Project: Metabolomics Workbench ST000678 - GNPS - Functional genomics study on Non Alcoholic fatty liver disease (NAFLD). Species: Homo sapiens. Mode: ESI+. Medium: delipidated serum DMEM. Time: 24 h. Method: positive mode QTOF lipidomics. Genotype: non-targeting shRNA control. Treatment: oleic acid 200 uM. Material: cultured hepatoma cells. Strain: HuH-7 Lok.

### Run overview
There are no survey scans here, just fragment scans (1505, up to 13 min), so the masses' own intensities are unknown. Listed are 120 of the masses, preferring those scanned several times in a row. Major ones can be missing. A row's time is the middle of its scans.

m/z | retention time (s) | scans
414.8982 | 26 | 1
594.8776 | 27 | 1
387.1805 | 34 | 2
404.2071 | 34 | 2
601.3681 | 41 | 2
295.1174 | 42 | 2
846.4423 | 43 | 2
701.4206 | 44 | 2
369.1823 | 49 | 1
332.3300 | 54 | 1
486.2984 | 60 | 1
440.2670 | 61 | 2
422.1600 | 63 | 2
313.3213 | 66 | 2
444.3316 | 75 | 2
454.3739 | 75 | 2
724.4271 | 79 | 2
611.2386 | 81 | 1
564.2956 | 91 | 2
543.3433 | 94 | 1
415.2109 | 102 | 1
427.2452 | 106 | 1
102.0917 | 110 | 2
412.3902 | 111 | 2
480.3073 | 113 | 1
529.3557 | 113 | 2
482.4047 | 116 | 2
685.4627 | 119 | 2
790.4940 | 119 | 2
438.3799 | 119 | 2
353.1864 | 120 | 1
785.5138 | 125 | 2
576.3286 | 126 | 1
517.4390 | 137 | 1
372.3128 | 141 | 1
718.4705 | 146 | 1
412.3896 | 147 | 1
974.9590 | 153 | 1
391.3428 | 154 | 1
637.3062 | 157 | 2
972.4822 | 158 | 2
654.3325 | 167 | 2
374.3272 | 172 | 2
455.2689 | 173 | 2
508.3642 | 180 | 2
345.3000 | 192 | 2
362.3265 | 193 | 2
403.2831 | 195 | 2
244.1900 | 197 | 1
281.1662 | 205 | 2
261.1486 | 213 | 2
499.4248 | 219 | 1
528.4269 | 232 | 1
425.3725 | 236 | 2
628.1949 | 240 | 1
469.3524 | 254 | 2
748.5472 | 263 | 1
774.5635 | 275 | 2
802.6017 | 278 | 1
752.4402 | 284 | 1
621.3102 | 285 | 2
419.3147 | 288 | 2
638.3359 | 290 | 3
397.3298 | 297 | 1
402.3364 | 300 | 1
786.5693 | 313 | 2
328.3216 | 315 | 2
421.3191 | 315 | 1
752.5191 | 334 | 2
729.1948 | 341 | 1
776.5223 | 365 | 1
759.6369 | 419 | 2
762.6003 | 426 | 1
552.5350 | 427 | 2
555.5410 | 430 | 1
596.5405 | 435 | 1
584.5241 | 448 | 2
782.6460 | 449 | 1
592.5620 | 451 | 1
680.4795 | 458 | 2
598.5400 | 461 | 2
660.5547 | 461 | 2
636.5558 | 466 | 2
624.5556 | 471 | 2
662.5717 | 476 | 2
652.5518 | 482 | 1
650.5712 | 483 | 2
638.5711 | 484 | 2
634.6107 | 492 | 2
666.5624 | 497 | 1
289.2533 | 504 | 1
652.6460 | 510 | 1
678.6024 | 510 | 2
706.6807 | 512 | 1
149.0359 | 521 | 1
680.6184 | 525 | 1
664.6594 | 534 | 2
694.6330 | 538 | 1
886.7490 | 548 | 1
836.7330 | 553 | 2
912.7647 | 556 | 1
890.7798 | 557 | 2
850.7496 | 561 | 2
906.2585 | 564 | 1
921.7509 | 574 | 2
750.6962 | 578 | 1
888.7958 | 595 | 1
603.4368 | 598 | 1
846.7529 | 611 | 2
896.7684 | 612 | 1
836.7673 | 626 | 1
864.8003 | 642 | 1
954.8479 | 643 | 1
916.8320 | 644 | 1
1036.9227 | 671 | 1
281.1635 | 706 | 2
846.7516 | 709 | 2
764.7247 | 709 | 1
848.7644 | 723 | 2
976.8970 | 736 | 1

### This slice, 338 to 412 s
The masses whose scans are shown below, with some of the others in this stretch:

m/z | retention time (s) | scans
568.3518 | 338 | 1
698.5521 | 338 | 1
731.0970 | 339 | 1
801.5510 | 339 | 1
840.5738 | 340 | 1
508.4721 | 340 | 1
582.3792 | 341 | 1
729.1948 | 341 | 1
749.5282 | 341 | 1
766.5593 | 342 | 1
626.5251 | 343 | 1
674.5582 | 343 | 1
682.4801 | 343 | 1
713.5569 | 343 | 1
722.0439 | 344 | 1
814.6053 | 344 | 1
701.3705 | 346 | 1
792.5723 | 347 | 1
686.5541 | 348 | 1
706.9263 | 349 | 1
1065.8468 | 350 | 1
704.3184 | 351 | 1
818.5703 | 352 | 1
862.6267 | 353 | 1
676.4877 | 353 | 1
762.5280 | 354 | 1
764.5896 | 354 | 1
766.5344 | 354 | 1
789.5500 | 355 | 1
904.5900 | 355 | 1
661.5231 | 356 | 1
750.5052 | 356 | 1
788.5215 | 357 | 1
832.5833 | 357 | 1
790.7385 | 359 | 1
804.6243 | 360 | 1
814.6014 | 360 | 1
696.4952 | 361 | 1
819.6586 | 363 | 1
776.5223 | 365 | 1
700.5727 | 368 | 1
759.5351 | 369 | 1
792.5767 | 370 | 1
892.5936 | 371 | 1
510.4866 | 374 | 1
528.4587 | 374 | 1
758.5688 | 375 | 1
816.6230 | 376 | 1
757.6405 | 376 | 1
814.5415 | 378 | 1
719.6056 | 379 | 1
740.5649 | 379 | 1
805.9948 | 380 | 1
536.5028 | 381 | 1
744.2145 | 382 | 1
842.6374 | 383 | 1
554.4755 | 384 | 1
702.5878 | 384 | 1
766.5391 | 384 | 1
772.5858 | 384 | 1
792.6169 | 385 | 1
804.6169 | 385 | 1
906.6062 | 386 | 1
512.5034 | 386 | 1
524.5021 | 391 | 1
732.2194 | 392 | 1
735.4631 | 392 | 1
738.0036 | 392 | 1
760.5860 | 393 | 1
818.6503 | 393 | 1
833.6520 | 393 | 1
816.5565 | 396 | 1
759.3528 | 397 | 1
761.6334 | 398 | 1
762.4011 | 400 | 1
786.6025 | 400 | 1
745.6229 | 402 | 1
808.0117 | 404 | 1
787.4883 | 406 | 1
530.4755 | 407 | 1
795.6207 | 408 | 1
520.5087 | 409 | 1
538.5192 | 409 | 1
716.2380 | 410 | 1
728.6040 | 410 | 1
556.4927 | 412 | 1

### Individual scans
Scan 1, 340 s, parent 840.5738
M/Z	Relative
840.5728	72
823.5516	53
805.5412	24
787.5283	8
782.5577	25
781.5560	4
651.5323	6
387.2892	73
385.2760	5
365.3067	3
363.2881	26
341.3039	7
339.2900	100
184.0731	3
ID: Likely formula C46H79O10P ([M+NH4]+, ion C46H83NO10P+). Likely class: Glycerophospholipids.
Fragment ions: 339.2900: C21H39O3+ | 341.3039: C21H41O3+ | 363.2881: C23H39O3+ | 387.2892: C25H39O3+ | 787.5283: C46H76O8P+ (loss of 2 H2O + NH3) | 805.5412: C46H78O9P+ (loss of H2O + NH3) | 823.5516: C46H80O10P+ (loss of NH3) | 840.5728: precursor

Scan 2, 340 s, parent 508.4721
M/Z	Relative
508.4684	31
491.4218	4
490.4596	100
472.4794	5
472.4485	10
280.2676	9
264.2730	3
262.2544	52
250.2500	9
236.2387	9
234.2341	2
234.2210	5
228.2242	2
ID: A weak lead: Cer 32:2;O2, C32H61NO3, [M+H]+.
Fragment ions: 234.2210: C16H28N+ | 236.2387: C16H30N+ | 262.2544: C18H32N+ | 472.4485: C32H58NO+ (loss of 2 H2O) | 490.4596: C32H60NO2+ (loss of H2O) | 508.4684: precursor

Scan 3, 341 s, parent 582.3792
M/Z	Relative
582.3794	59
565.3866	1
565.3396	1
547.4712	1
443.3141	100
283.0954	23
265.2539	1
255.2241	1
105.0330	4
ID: Candidate ion formulas, none certain: C35H52NO6+ 0.23; C28H57NO9P+ 0.11. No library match.

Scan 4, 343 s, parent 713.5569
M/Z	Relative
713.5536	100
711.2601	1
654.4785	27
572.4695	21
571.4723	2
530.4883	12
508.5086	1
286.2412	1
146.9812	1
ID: The ion is C38H79N2NaO6P+. Likely class: Sphingolipids.
Fragment ions: 508.5086: C33H66NO2+ | 713.5536: precursor

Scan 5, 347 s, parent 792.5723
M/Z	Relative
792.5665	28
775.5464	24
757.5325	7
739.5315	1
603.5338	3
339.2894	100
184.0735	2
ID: Likely formula C42H79O10P ([M+NH4]+, ion C42H83NO10P+). Likely class: Glycerophospholipids.
Fragment ions: 339.2894: C21H39O3+ | 775.5464: C42H80O10P+ (loss of NH3) | 792.5665: precursor

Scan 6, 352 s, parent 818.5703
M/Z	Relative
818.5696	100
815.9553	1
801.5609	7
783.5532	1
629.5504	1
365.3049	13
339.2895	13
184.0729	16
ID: Formula only (level 4): ion C47H81NO8P+; adduct uncertain.
Fragment ions: 184.0729: C5H15NO4P+ | 339.2895: C21H39O3+ | 365.3049: C23H41O3+ | 629.5504: C41H73O4+ | 818.5696: precursor

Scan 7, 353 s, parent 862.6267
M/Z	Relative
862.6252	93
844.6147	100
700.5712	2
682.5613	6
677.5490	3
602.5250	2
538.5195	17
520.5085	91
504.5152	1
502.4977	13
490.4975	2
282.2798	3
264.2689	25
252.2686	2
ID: C46H87NO13, seen as [M+H]+: Hex2Cer 18:1;O2/16:0. Class: dihexosylceramide.
Fragment ions: 252.2686: C17H34N+ | 264.2689: C18H34N+ | 282.2798: C18H36NO+ | 502.4977: C34H64NO+ | 504.5152: C34H66NO+ | 520.5085: C34H66NO2+ | 538.5195: C34H68NO3+ | 682.5613: C40H76NO7+ | 844.6147: C46H86NO12+ (loss of H2O) | 862.6252: precursor

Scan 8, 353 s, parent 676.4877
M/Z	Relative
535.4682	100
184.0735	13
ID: The ion is C36H71NO8P+. A better scan would help confirm this.

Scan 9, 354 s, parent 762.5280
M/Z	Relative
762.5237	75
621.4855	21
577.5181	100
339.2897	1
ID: The ion is C40H77NO10P+. Likely class: Glycerophospholipids.
Fragment ions: 577.5181: C37H69O4+ | 621.4855: C34H70O7P+ | 762.5237: precursor

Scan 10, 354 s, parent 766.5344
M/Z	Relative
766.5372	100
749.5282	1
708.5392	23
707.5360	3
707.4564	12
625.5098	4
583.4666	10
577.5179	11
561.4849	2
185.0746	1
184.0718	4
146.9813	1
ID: The ion is C41H78NNaO8P+.

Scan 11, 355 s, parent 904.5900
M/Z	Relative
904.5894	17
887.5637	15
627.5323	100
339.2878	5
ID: Likely formula C47H83O13P ([M+NH4]+, ion C47H87NO13P+). Likely class: Glycerophospholipids.
Fragment ions: 339.2878: C21H39O3+ | 627.5323: C41H71O4+ | 887.5637: C47H84O13P+ (loss of NH3) | 904.5894: precursor

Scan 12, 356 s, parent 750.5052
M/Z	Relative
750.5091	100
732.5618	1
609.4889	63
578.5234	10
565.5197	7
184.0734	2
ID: Level 3: PE 37:6 | C42H72NO8P | [M+H]+.
Fragment ions: 565.5197: C36H69O4+ | 609.4889: C40H65O4+ | 750.5091: precursor

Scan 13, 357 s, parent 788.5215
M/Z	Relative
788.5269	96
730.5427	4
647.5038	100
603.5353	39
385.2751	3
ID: The ion is C45H75NO8P+. Likely class: Glycerophospholipids.
Fragment ions: 603.5353: C39H71O4+ | 647.5038: C43H67O4+ | 788.5269: precursor

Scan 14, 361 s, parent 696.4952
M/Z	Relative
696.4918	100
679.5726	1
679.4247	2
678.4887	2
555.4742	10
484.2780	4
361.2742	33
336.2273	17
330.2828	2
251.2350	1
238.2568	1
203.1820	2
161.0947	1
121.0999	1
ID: The ion is C39H71NO7P+. Likely class: Glycerophospholipids.
Fragment ions: 336.2273: C20H32O4+• | 361.2742: C23H37O3+ | 555.4742: C37H63O3+ | 678.4887: C39H69NO6P+ (loss of H2O) | 696.4918: precursor

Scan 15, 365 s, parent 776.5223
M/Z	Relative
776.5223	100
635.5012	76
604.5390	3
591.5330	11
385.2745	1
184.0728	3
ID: PE 39:7, C44H74NO8P, [M+H]+; phosphatidylethanolamine by its class-specific fragments.
Fragment ions: 591.5330: C38H71O4+ | 776.5223: precursor

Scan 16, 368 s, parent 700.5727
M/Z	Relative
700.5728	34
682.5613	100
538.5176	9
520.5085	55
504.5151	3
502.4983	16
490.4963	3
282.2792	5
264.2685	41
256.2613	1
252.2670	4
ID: Fragments are those of a hexosylceramide. Mass fits HexCer 18:1;O2/16:0, C40H77NO8, as [M+H]+. Double-bond positions are not determined.
Fragment ions: 264.2685: C18H34N+ | 282.2792: C18H36NO+ | 502.4983: C34H64NO+ | 520.5085: C34H66NO2+ | 538.5176: C34H68NO3+ | 682.5613: C40H76NO7+ (loss of H2O) | 700.5728: precursor

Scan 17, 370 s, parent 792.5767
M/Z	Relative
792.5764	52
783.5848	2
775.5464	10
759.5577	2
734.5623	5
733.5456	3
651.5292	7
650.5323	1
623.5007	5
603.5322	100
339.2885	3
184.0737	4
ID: PG 36:2, C42H79O10P, [M+NH4]+; phosphatidylglycerol (or its isomer BMP) by its class-specific fragments.
Fragment ions: 603.5322: C39H71O4+ | 651.5292: C36H76O7P+ | 775.5464: C42H80O10P+ (loss of NH3) | 792.5764: precursor

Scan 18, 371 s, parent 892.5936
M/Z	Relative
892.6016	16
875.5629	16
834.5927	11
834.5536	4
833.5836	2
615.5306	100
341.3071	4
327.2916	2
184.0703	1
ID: [M+NH4]+ of PI 37:3, C46H83O13P (rule-based lipid annotation).
Fragment ions: 875.5629: C46H84O13P+ (loss of NH3) | 892.6016: precursor

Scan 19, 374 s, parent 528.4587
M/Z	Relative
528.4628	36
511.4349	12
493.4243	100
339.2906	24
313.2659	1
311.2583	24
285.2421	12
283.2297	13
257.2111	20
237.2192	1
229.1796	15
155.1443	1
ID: Level 3: DG 28:1 | C31H58O5 | [M+NH4]+. Sum composition; the individual chains are not resolved.
Fragment ions: 229.1796: C13H25O3+ | 257.2111: C15H29O3+ | 283.2297: C20H29N+• | 285.2421: C17H33O3+ | 311.2583: C19H35O3+ | 339.2906: C21H39O3+ | 493.4243: C31H57O4+ (loss of H2O + NH3) | 511.4349: C31H59O5+ (loss of NH3) | 528.4628: precursor

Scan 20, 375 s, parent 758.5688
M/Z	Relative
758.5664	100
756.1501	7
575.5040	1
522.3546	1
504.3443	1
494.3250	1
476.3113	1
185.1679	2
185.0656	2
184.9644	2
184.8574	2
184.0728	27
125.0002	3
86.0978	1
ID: Level 3: PC 34:2 | C42H80NO8P | [M+H]+.
Fragment ions: 125.0002: C2H6O4P+ | 184.0728: C5H15NO4P+ | 522.3546: C26H53NO7P+ | 758.5664: precursor

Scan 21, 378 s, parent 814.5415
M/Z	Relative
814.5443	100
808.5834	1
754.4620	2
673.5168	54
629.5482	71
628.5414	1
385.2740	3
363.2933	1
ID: Level 3: PE 42:9 | C47H76NO8P | [M+H]+.
Fragment ions: 629.5482: C41H73O4+ | 814.5443: precursor

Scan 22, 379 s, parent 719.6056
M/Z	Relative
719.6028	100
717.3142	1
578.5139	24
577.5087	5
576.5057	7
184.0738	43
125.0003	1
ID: Level 3: SM 35:0;O2 | C40H83N2O6P | [M+H]+.
Fragment ions: 184.0738: C5H15NO4P+ | 719.6028: precursor

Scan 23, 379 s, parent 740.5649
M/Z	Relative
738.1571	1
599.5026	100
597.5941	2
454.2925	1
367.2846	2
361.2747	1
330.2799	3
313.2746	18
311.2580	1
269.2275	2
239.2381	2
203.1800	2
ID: Candidate ion formulas, none certain: C42H78NO9+ 0.61; C40H79NNaO9+ 0.11. If right, neutral C42H77NO9, [M+H]+. Under C42H78NO9+: peaks explained: 599.5026 C39H67O4+, 313.2746 C19H37O3+. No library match.

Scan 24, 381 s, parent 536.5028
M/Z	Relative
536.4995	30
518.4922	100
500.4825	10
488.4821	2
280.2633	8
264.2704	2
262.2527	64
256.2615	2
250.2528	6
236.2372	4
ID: Likely formula C34H65NO3 ([M+H]+, ion C34H66NO3+). Likely class: Sphingolipids.
Fragment ions: 250.2528: C17H32N+ | 262.2527: C18H32N+ | 280.2633: C18H34NO+ | 500.4825: C34H62NO+ (loss of 2 H2O) | 518.4922: C34H64NO2+ (loss of H2O) | 536.4995: precursor

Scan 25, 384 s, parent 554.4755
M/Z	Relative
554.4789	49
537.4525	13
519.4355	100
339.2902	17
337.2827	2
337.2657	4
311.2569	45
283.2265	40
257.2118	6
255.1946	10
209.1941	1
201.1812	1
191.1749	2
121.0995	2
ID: The ion is C33H64NO5+. Likely class: Glycerolipids.
Fragment ions: 255.1946: C15H27O3+ | 257.2118: C15H29O3+ | 283.2265: C17H31O3+ | 311.2569: C19H35O3+ | 339.2902: C21H39O3+ | 537.4525: C33H61O5+ (loss of NH3) | 554.4789: precursor

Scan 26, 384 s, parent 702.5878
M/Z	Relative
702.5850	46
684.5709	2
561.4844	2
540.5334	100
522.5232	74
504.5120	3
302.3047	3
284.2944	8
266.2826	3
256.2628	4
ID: [M+H]+ of C40H79NO8. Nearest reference: HexCer 34:0;O2; the fit is partial. Class: hexosylceramide.
Fragment ions: 256.2628: C16H34NO+ | 266.2826: C18H36N+ | 284.2944: C18H38NO+ | 504.5120: C34H66NO+ | 522.5232: C34H68NO2+ | 540.5334: C34H70NO3+ | 702.5850: precursor

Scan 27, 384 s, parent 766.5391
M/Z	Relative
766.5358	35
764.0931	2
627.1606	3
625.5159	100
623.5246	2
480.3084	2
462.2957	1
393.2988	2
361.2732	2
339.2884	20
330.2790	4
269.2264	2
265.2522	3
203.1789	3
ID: PE 38:5, C43H76NO8P, [M+H]+; phosphatidylethanolamine by its class-specific fragments.
Fragment ions: 339.2884: C21H39O3+ | 766.5358: precursor

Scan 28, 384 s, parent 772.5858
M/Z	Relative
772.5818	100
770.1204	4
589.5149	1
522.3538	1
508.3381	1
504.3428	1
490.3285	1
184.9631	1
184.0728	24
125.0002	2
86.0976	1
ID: The ion is C43H83NO8P+. Likely class: Glycerophospholipids.
Fragment ions: 125.0002: C2H6O4P+ | 184.0728: C5H15NO4P+ | 508.3381: C25H51NO7P+ | 772.5818: precursor

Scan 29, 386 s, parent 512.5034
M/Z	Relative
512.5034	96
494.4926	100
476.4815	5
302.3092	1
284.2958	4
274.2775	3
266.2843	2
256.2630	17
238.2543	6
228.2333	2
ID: [M+H]+ of Cer 32:0;O2, C32H65NO3.
Fragment ions: 238.2543: C16H32N+ | 256.2630: C16H34NO+ | 284.2958: C18H38NO+ | 476.4815: C32H62NO+ (loss of 2 H2O) | 494.4926: C32H64NO2+ (loss of H2O) | 512.5034: precursor

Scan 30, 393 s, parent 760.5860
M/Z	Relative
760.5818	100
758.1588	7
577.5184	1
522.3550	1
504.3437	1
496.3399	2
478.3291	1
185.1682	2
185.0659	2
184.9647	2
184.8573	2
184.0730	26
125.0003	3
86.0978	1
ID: Lipid: PC 34:1 (C42H82NO8P, [M+H]+). Sum composition; the individual chains are not resolved.
Fragment ions: 125.0003: C2H6O4P+ | 184.0730: C5H15NO4P+ | 496.3399: C24H51NO7P+ | 522.3550: C26H53NO7P+ | 577.5184: C37H69O4+ | 760.5818: precursor

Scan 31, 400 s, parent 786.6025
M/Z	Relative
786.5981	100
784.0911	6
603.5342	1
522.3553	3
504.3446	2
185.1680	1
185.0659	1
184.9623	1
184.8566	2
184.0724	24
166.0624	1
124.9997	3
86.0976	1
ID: phosphatidylcholine; PC 36:2; C44H84NO8P; [M+H]+.
Fragment ions: 86.0976: C5H12N+ | 124.9997: C2H6O4P+ | 184.0724: C5H15NO4P+ | 504.3446: C26H51NO6P+ | 522.3553: C26H53NO7P+ | 786.5981: precursor

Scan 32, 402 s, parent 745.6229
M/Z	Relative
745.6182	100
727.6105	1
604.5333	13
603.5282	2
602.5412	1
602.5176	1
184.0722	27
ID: [M+H]+ of SM 37:1;O2, C42H85N2O6P (rule-based lipid annotation).
Fragment ions: 184.0722: C5H15NO4P+ | 745.6182: precursor

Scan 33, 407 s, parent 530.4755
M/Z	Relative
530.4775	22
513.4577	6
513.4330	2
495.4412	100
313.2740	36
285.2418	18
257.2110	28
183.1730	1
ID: Level 3: DG 28:0 | C31H60O5 | [M+NH4]+.
Fragment ions: 257.2110: C15H29O3+ | 285.2418: C17H33O3+ | 313.2740: C19H37O3+ | 495.4412: C31H59O4+ (loss of H2O + NH3) | 530.4775: precursor

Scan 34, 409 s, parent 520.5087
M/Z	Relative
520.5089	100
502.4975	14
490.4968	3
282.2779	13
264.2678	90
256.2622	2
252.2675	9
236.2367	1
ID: The ion is C34H66NO2+. Likely class: Sphingolipids.
Fragment ions: 252.2675: C17H34N+ | 264.2678: C18H34N+ | 282.2779: C18H36NO+ | 502.4975: C34H64NO+ (loss of H2O) | 520.5089: precursor

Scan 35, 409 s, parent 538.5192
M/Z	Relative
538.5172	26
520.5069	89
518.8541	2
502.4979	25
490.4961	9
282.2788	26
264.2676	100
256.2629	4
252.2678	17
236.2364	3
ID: ceramide; Cer 18:1;O2/16:0; C34H67NO3; [M+H]+.
Fragment ions: 252.2678: C17H34N+ | 264.2676: C18H34N+ | 282.2788: C18H36NO+ | 490.4961: C33H64NO+ (loss of CH4O2) | 502.4979: C34H64NO+ (loss of 2 H2O) | 520.5069: C34H66NO2+ (loss of H2O) | 538.5172: precursor

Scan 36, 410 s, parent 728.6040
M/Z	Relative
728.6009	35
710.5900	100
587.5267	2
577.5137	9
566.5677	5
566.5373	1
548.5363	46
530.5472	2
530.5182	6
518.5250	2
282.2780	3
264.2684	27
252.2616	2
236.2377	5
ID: Likely formula C42H81NO8 ([M+H]+, ion C42H82NO8+). Likely class: Sphingolipids.
Fragment ions: 236.2377: C16H30N+ | 264.2684: C18H34N+ | 566.5677: C40H72N+ | 710.5900: C42H80NO7+ (loss of H2O) | 728.6009: precursor

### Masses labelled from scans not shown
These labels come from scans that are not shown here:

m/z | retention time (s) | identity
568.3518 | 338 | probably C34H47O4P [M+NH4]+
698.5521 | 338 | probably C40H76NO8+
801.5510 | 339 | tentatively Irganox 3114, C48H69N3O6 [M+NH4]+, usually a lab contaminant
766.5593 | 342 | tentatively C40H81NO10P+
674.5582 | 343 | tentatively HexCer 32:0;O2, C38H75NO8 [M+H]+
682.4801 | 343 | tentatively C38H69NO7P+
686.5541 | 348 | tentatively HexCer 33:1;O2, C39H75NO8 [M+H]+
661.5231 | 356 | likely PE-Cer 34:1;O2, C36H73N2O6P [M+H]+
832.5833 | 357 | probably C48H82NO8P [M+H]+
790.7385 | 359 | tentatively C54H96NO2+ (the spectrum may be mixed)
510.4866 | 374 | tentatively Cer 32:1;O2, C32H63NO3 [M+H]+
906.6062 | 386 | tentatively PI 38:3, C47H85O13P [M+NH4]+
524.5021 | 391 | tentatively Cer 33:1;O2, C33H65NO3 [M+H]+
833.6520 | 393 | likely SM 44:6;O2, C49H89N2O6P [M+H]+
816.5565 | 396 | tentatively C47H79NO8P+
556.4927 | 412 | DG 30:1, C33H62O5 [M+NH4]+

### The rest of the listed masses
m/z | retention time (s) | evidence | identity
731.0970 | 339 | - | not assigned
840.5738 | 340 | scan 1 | probably C46H79O10P [M+NH4]+
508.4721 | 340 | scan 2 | tentatively Cer 32:2;O2, C32H61NO3 [M+H]+
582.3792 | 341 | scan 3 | not assigned
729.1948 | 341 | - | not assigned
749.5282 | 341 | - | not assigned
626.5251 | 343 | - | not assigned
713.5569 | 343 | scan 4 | C38H79N2NaO6P+
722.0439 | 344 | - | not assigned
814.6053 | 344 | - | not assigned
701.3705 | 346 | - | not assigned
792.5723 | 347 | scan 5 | probably C42H79O10P [M+NH4]+
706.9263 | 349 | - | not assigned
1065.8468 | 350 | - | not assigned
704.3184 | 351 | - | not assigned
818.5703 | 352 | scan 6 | C47H81NO8P+
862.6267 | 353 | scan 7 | putatively Hex2Cer 18:1;O2/16:0, C46H87NO13 [M+H]+
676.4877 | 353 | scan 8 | probably C36H71NO8P+
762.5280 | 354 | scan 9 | C40H77NO10P+
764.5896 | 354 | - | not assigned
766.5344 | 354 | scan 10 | probably C41H78NNaO8P+
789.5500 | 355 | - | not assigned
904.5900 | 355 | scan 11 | probably C47H83O13P [M+NH4]+
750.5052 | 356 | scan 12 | PE 37:6, C42H72NO8P [M+H]+
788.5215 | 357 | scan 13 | C45H75NO8P+
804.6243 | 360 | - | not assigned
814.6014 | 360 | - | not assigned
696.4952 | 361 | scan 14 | C39H71NO7P+
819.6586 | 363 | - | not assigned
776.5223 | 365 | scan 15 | PE 39:7, C44H74NO8P [M+H]+
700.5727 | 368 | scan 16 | HexCer 18:1;O2/16:0, C40H77NO8 [M+H]+
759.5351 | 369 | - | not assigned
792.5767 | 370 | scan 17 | PG 36:2 or its isomer BMP, C42H79O10P [M+NH4]+
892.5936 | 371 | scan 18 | PI 37:3, C46H83O13P [M+NH4]+
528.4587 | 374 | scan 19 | DG 28:1, C31H58O5 [M+NH4]+
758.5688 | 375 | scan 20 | PC 34:2, C42H80NO8P [M+H]+
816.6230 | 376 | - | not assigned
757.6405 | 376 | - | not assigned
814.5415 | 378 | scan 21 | PE 42:9, C47H76NO8P [M+H]+
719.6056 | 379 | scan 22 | SM 35:0;O2, C40H83N2O6P [M+H]+
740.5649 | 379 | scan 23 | not assigned
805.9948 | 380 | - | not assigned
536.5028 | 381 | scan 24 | probably C34H65NO3 [M+H]+
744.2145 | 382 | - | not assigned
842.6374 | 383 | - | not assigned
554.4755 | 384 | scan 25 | C33H64NO5+
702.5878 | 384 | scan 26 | tentatively HexCer 34:0;O2 or an isomer, C40H79NO8 [M+H]+
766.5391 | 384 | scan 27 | PE 38:5, C43H76NO8P [M+H]+
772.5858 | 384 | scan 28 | C43H83NO8P+
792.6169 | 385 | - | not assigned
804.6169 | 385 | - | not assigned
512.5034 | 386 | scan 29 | Cer 32:0;O2, C32H65NO3 [M+H]+
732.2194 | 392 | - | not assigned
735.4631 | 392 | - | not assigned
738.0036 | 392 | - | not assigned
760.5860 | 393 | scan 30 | PC 34:1, C42H82NO8P [M+H]+
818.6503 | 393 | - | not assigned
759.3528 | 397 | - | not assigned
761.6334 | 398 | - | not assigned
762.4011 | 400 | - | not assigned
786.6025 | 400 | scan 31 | PC 36:2, C44H84NO8P [M+H]+
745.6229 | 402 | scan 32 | SM 37:1;O2, C42H85N2O6P [M+H]+
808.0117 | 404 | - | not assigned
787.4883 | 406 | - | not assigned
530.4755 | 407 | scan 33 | DG 28:0, C31H60O5 [M+NH4]+
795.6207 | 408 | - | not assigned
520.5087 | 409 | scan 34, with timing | probably [M+H-H2O]+ of the molecule that gives 538.5192 (Cer 18:1;O2/16:0)
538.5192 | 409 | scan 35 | Cer 18:1;O2/16:0, C34H67NO3 [M+H]+
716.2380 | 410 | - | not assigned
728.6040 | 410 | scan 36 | probably C42H81NO8 [M+H]+

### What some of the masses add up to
- At 409 s, 2 masses probably come from one molecule, Cer 18:1;O2/16:0 (C34H67NO3): 538.5192 [M+H]+ and 520.5087 [M+H-H2O]+.